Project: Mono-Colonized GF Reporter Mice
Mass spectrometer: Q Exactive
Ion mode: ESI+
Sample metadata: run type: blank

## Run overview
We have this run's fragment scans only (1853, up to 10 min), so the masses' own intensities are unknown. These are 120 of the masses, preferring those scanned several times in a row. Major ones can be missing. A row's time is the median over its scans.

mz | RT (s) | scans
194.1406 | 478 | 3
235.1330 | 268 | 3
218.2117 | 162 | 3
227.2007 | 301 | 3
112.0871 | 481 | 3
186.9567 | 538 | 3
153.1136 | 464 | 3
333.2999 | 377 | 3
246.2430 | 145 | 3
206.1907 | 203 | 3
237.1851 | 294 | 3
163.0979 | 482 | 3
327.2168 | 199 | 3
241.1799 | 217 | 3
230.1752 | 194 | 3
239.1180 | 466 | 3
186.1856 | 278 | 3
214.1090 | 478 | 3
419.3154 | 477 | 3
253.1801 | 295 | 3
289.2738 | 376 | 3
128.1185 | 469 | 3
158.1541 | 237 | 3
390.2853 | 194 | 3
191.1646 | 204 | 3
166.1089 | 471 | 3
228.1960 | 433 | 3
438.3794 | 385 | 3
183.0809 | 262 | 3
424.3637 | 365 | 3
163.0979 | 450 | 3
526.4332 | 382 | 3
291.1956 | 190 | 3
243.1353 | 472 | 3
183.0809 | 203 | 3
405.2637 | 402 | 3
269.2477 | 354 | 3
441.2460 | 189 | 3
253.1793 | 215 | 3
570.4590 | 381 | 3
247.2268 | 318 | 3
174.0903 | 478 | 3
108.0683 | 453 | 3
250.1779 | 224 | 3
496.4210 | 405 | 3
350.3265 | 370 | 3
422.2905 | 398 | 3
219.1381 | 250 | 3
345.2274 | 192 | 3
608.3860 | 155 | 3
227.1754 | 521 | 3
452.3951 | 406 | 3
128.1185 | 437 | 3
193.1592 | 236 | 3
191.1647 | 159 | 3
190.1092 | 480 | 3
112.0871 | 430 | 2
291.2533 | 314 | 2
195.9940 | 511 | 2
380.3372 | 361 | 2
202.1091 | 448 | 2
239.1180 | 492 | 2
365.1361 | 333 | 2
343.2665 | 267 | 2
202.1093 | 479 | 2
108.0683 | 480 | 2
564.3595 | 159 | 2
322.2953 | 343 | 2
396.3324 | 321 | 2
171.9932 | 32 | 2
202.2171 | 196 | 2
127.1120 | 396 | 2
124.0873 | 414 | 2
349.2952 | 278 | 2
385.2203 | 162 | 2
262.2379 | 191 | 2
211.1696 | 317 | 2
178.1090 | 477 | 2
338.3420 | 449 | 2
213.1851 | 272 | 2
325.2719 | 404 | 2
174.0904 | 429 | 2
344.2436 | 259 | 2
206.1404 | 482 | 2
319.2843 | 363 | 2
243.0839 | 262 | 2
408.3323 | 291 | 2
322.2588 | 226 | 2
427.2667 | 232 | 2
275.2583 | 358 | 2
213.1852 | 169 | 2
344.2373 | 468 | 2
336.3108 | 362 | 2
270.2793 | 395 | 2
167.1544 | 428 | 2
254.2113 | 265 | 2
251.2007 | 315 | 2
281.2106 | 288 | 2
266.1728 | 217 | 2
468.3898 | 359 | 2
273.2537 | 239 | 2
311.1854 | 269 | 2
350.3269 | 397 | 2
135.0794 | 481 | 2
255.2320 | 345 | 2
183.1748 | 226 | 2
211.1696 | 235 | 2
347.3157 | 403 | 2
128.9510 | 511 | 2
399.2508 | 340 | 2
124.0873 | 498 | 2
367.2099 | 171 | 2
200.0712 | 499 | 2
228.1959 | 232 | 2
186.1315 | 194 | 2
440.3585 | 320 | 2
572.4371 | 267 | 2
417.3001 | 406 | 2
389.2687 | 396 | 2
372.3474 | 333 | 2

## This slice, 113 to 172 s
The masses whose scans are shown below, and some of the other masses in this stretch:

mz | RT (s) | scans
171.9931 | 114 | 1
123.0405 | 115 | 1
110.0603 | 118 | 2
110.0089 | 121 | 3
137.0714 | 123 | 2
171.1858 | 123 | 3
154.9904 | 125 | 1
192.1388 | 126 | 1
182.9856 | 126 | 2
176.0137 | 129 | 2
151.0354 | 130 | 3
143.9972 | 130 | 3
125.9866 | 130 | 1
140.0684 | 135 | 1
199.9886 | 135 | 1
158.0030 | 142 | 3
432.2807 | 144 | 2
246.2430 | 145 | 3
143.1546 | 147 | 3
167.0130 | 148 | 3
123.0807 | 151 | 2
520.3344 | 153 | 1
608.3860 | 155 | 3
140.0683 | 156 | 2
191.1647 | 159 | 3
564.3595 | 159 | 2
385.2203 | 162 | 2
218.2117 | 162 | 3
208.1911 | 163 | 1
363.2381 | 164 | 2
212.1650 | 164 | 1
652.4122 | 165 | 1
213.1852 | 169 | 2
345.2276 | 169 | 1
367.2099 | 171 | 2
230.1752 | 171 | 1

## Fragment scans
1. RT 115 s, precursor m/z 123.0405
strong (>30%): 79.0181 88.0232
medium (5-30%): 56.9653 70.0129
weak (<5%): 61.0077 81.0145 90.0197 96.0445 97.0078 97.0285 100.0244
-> Likely magnesium adduct ion: MgC4H7N2O+.

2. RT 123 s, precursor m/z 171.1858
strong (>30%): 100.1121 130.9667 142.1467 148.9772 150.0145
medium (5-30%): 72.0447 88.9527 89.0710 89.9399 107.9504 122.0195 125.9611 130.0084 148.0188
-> C10H23N2+; most likely C10H22N2 as [M+H]+. No structure assigned. Some main peaks are unassigned, so the spectrum may be mixed.

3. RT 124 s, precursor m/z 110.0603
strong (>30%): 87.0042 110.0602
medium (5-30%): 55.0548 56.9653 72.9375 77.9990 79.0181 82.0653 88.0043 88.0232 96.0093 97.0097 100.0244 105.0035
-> Ion formula C6H8NO+; adduct and structure open. This scan alone may not settle the call. Some main peaks are unassigned, so the spectrum may be mixed.

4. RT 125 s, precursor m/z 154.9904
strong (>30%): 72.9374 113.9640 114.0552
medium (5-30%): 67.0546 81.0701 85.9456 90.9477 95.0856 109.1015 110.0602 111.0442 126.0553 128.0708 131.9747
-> Likely iron adduct ion: FeC4H7N2O+.

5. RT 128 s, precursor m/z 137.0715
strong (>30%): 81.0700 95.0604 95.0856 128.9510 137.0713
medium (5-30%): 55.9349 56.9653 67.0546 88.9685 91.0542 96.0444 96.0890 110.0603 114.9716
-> Ion formula C7H9N2O+; adduct and structure open.

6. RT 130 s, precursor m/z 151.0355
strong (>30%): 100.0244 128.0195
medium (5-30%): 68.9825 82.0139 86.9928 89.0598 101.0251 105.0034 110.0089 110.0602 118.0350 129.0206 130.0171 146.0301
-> Likely magnesium adduct ion: MgC5H7N2O2+.

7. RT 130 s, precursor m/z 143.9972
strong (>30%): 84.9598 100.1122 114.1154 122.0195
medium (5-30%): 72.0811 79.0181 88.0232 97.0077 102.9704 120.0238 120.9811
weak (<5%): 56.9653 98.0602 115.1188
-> Small ions: 79.0181 C5H3O+.

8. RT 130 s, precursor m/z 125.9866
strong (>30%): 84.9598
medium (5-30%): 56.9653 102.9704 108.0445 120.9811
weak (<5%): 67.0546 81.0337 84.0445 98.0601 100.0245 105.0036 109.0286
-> Likely calcium adduct ion: CaC3H4NO2+.

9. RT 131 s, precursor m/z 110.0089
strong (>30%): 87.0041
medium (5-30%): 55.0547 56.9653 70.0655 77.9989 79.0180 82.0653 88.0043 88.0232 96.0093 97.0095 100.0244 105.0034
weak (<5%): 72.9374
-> Likely magnesium adduct ion: MgC3H4NO2+.

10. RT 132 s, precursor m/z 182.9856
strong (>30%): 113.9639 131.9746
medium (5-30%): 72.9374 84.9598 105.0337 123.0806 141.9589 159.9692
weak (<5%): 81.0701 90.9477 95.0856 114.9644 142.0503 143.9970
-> Likely inorganic or metal-containing ion.

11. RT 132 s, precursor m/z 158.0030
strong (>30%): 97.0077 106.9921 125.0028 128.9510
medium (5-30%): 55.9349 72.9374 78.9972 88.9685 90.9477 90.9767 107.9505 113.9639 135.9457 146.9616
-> Likely iron adduct ion: FeC5H10O2+. This scan alone may not settle the call.

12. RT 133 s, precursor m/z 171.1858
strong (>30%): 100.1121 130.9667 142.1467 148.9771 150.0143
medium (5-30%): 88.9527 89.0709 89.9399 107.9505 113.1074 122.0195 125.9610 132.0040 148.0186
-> Ion formula C10H23N2+; adduct and structure open. This scan alone may not settle the call. Some main peaks are unassigned, so the spectrum may be mixed.

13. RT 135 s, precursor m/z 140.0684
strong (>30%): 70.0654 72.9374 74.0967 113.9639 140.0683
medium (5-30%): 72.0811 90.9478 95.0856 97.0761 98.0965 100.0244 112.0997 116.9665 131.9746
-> Small ions: 72.0811 C4H10N+, 70.0654 C4H8N+.

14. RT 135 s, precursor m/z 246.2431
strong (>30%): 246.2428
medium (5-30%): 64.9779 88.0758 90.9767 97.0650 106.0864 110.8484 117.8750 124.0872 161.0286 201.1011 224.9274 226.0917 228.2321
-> Tentative composition C14H32NO2+.

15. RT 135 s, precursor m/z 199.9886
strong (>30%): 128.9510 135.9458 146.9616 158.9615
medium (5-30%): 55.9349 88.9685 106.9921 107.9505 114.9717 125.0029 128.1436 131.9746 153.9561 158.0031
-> Likely inorganic or metal-containing ion.

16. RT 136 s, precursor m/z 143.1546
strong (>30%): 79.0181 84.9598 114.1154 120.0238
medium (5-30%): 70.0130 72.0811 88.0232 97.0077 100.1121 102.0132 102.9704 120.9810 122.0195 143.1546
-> C8H19N2+; most likely C8H18N2 as [M+H]+. No structure assigned. Some main peaks are unassigned, so the spectrum may be mixed.

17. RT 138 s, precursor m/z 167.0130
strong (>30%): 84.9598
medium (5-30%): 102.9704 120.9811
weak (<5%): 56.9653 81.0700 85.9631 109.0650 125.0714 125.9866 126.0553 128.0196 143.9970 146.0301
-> Likely inorganic or metal-containing ion.

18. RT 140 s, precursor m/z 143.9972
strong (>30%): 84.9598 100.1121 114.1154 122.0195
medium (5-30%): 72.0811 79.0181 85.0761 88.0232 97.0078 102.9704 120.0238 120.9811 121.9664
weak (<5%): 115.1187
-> Small ions: 79.0181 C5H3O+.

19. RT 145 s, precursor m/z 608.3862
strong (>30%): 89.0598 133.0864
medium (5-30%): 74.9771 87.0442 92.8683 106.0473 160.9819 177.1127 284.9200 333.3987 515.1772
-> C26H54O14, seen as [M+NH4]+; assigned to HO-PEG13-OH, OCCOCCOCCOCCOCCOCCOCCOCCOCCOCCOCCOCCOCCO. Class: Organooxygen compounds.
Annotated peaks:
- m/z 177.1127 C8H17O4+ (piece *CCOCCOCCOCCO)
- m/z 133.0864 C6H13O3+ (piece *CCOCCOCCO)
- m/z 89.0598 C4H9O2+ (piece *CCOCCO)
- m/z 87.0442 C4H7O2+
Ranked candidates for C26H54O14 [M+NH4]+:
- HO-PEG13-OH, OCCOCCOCCOCCOCCOCCOCCOCCOCCOCCOCCOCCOCCO 94%
- other 6%

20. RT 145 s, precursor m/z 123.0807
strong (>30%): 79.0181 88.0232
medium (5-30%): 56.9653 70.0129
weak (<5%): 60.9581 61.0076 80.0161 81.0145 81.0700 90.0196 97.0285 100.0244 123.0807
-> C8H11O+; most likely C8H10O as [M+H]+. No structure assigned.
Annotated peaks:
- m/z 123.0807 C8H11O+ precursor
- m/z 79.0181 C5H3O+ (loss of C3H8)

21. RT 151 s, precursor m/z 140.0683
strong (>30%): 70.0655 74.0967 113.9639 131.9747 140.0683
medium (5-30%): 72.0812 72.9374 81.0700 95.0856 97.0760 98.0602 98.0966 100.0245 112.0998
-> Small ions: 98.0602 C5H8NO+, 72.0812 C4H10N+, 70.0655 C4H8N+.

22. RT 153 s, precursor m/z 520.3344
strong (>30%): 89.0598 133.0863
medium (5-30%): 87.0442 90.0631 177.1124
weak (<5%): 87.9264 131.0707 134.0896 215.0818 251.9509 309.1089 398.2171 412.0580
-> Level 2: undecaethylene glycol | C22H46O12 | [M+NH4]+ | OCCOCCOCCOCCOCCOCCOCCOCCOCCOCCOCCO.
Annotated peaks:
- m/z 177.1124 C8H17O4+ (piece *CCOCCOCCOCCO)
- m/z 133.0863 C6H13O3+ (piece *CCOCCOCCO)
- m/z 131.0707 C6H11O3+
- m/z 89.0598 C4H9O2+ (piece *CCOCCO)
- m/z 87.0442 C4H7O2+

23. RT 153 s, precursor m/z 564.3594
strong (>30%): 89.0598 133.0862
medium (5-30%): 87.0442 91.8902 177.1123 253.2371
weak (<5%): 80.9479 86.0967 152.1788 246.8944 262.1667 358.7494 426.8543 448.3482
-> C24H50O13, seen as [M+NH4]+; assigned to dodecaethylene glycol, OCCOCCOCCOCCOCCOCCOCCOCCOCCOCCOCCOCCO.
Annotated peaks:
- m/z 177.1123 C8H17O4+ (piece *CCOCCOCCOCCO)
- m/z 133.0862 C6H13O3+ (piece *CCOCCOCCO)
- m/z 89.0598 C4H9O2+ (piece *CCOCCO)
- m/z 87.0442 C4H7O2+
Ranked candidates for C24H50O13 [M+NH4]+:
- dodecaethylene glycol, OCCOCCOCCOCCOCCOCCOCCOCCOCCOCCOCCOCCO 93%
- other 7%

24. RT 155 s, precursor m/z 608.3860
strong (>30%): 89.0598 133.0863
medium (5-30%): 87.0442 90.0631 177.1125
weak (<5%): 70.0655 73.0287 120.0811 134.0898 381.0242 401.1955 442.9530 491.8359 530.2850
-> C26H54O14, [M+NH4]+: HO-PEG13-OH or an isomer (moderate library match). C(COCCOCCOCCOCCOCCOCCO)OCCOCCOCCOCCOCCOCCO.
Annotated peaks:
- m/z 177.1125 C8H17O4+
- m/z 133.0863 C6H13O3+
- m/z 89.0598 C4H9O2+
- m/z 87.0442 C4H7O2+

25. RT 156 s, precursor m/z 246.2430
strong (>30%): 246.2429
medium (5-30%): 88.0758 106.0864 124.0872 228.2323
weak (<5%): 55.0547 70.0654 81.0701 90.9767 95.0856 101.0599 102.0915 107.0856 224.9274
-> Ion formula C14H32NO2+; adduct and structure open.
Annotated peaks:
- m/z 246.2429 C14H32NO2+ precursor
- m/z 228.2323 C14H30NO+ (loss of H2O)
- m/z 107.0856 C8H11+
- m/z 106.0864 C4H12NO2+
- m/z 102.0915 C5H12NO+
- m/z 101.0599 C5H9O2+
- m/z 95.0856 C7H11+
- m/z 88.0758 C4H10NO+
- m/z 81.0701 C6H9+
- m/z 70.0654 C4H8N+
- m/z 55.0547 C4H7+

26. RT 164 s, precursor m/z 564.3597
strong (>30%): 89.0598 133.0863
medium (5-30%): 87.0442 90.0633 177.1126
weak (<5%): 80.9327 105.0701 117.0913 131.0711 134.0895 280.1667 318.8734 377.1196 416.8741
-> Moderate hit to dodecaethylene glycol, OCCOCCOCCOCCOCCOCCOCCOCCOCCOCCOCCOCCO; C24H50O13 as [M+NH4]+. The formula is firmer than the structure.
Annotated peaks:
- m/z 177.1126 C8H17O4+
- m/z 133.0863 C6H13O3+
- m/z 131.0711 C6H11O3+
- m/z 117.0913 C6H13O2+
- m/z 89.0598 C4H9O2+
- m/z 87.0442 C4H7O2+

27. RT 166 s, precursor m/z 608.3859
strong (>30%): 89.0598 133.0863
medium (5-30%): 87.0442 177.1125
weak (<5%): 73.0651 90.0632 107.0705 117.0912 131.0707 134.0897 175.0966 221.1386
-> [M+NH4]+ of C26H54O14. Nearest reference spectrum HO-PEG13-OH, C(COCCOCCOCCOCCOCCOCCO)OCCOCCOCCOCCOCCOCCO; the fit is partial, so an isomer is as likely.
Annotated peaks:
- m/z 221.1386 C10H21O5+
- m/z 177.1125 C8H17O4+
- m/z 133.0863 C6H13O3+
- m/z 117.0912 C6H13O2+
- m/z 89.0598 C4H9O2+
- m/z 87.0442 C4H7O2+
- m/z 73.0651 C4H9O+

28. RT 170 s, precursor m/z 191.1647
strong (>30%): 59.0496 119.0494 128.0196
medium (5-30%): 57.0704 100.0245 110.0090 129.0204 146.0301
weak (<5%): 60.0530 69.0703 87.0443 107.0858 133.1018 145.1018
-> C10H23O3+; most likely C10H22O3 as [M+H]+. No structure assigned.
Annotated peaks:
- m/z 59.0496 C3H7O+
- m/z 57.0704 C4H9+
Ranked candidates for C10H22O3 [M+H]+:
- 1-(1-butoxypropan-2-yloxy)propan-2-ol, CCCCOCC(C)OCC(C)O 27%
- 2-(2-butoxypropoxy)propan-1-ol, CCCCOC(C)COC(C)CO 5%
- 3-(3-butoxypropoxy)propan-1-ol, CCCCOCCCOCCCO (in silico) 3%
- 1-(2-butoxypropoxy)propan-2-ol, CCCCOC(C)COCC(C)O 3%
- other 62%

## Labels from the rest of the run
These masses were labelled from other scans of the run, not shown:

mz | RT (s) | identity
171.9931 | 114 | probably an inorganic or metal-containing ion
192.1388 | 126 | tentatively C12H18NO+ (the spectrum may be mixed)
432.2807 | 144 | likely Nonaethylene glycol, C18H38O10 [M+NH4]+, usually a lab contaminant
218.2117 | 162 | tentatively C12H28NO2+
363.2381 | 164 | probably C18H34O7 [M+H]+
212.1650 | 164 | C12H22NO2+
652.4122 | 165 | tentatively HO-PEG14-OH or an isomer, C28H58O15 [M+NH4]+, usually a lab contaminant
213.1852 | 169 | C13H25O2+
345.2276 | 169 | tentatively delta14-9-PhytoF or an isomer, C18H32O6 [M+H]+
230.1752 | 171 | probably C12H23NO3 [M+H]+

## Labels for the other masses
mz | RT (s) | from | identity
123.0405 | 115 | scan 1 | probably a magnesium adduct ion
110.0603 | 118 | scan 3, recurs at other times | probably C6H8NO+ (the spectrum may be mixed) (perhaps background, or a peak's tail)
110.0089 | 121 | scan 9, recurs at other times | probably a magnesium adduct ion (perhaps background, or a peak's tail)
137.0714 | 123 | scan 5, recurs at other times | probably C7H9N2O+ (perhaps background, or a peak's tail)
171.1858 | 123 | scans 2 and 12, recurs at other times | probably C10H22N2 [M+H]+ (the spectrum may be mixed) (perhaps background, or a peak's tail)
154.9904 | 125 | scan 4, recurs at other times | probably an iron adduct ion (perhaps background, or a peak's tail)
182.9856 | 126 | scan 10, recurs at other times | probably an inorganic or metal-containing ion (perhaps background, or a peak's tail)
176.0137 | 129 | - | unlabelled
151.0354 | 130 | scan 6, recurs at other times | probably a magnesium adduct ion (perhaps background, or a peak's tail)
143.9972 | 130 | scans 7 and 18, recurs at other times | unlabelled (perhaps background, or a peak's tail)
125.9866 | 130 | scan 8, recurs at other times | probably a calcium adduct ion (perhaps background, or a peak's tail)
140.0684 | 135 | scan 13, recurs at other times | unlabelled (perhaps background, or a peak's tail)
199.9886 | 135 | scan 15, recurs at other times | probably an inorganic or metal-containing ion (perhaps background, or a peak's tail)
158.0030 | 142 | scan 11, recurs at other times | probably an iron adduct ion (perhaps background, or a peak's tail)
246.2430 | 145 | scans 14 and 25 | tentatively C14H32NO2+
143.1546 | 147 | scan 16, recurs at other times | probably C8H18N2 [M+H]+ (the spectrum may be mixed) (perhaps background, or a peak's tail)
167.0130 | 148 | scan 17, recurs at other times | probably an inorganic or metal-containing ion (perhaps background, or a peak's tail)
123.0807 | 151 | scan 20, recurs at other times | probably C8H10O [M+H]+ (perhaps background, or a peak's tail)
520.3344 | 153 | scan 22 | putatively undecaethylene glycol, C22H46O12 [M+NH4]+, usually a lab contaminant
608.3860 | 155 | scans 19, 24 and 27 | HO-PEG13-OH, C26H54O14 [M+NH4]+, usually a lab contaminant
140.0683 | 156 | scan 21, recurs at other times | unlabelled (perhaps background, or a peak's tail)
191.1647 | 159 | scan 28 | probably C10H22O3 [M+H]+
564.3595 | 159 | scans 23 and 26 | dodecaethylene glycol, C24H50O13 [M+NH4]+, usually a lab contaminant
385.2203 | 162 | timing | probably [M+Na]+ of the molecule that gives 363.2381 (C18H34O7)
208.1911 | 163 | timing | probably [M+NH4]+ of the molecule that gives 191.1647 (C10H22O3)
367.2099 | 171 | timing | probably [M+Na]+ of the molecule that gives 345.2276 (tentatively delta14-9-PhytoF or an isomer)

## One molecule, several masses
- At 159 s, 2 masses probably come from one molecule, C10H22O3: 191.1647 [M+H]+ and 208.1911 [M+NH4]+.
- At 164 s, 2 masses probably come from one molecule, C18H34O7: 363.2381 [M+H]+ and 385.2203 [M+Na]+.
- At 169 s, 2 masses probably come from one molecule, tentatively delta14-9-PhytoF or an isomer (C18H32O6): 345.2276 [M+H]+ and 367.2099 [M+Na]+.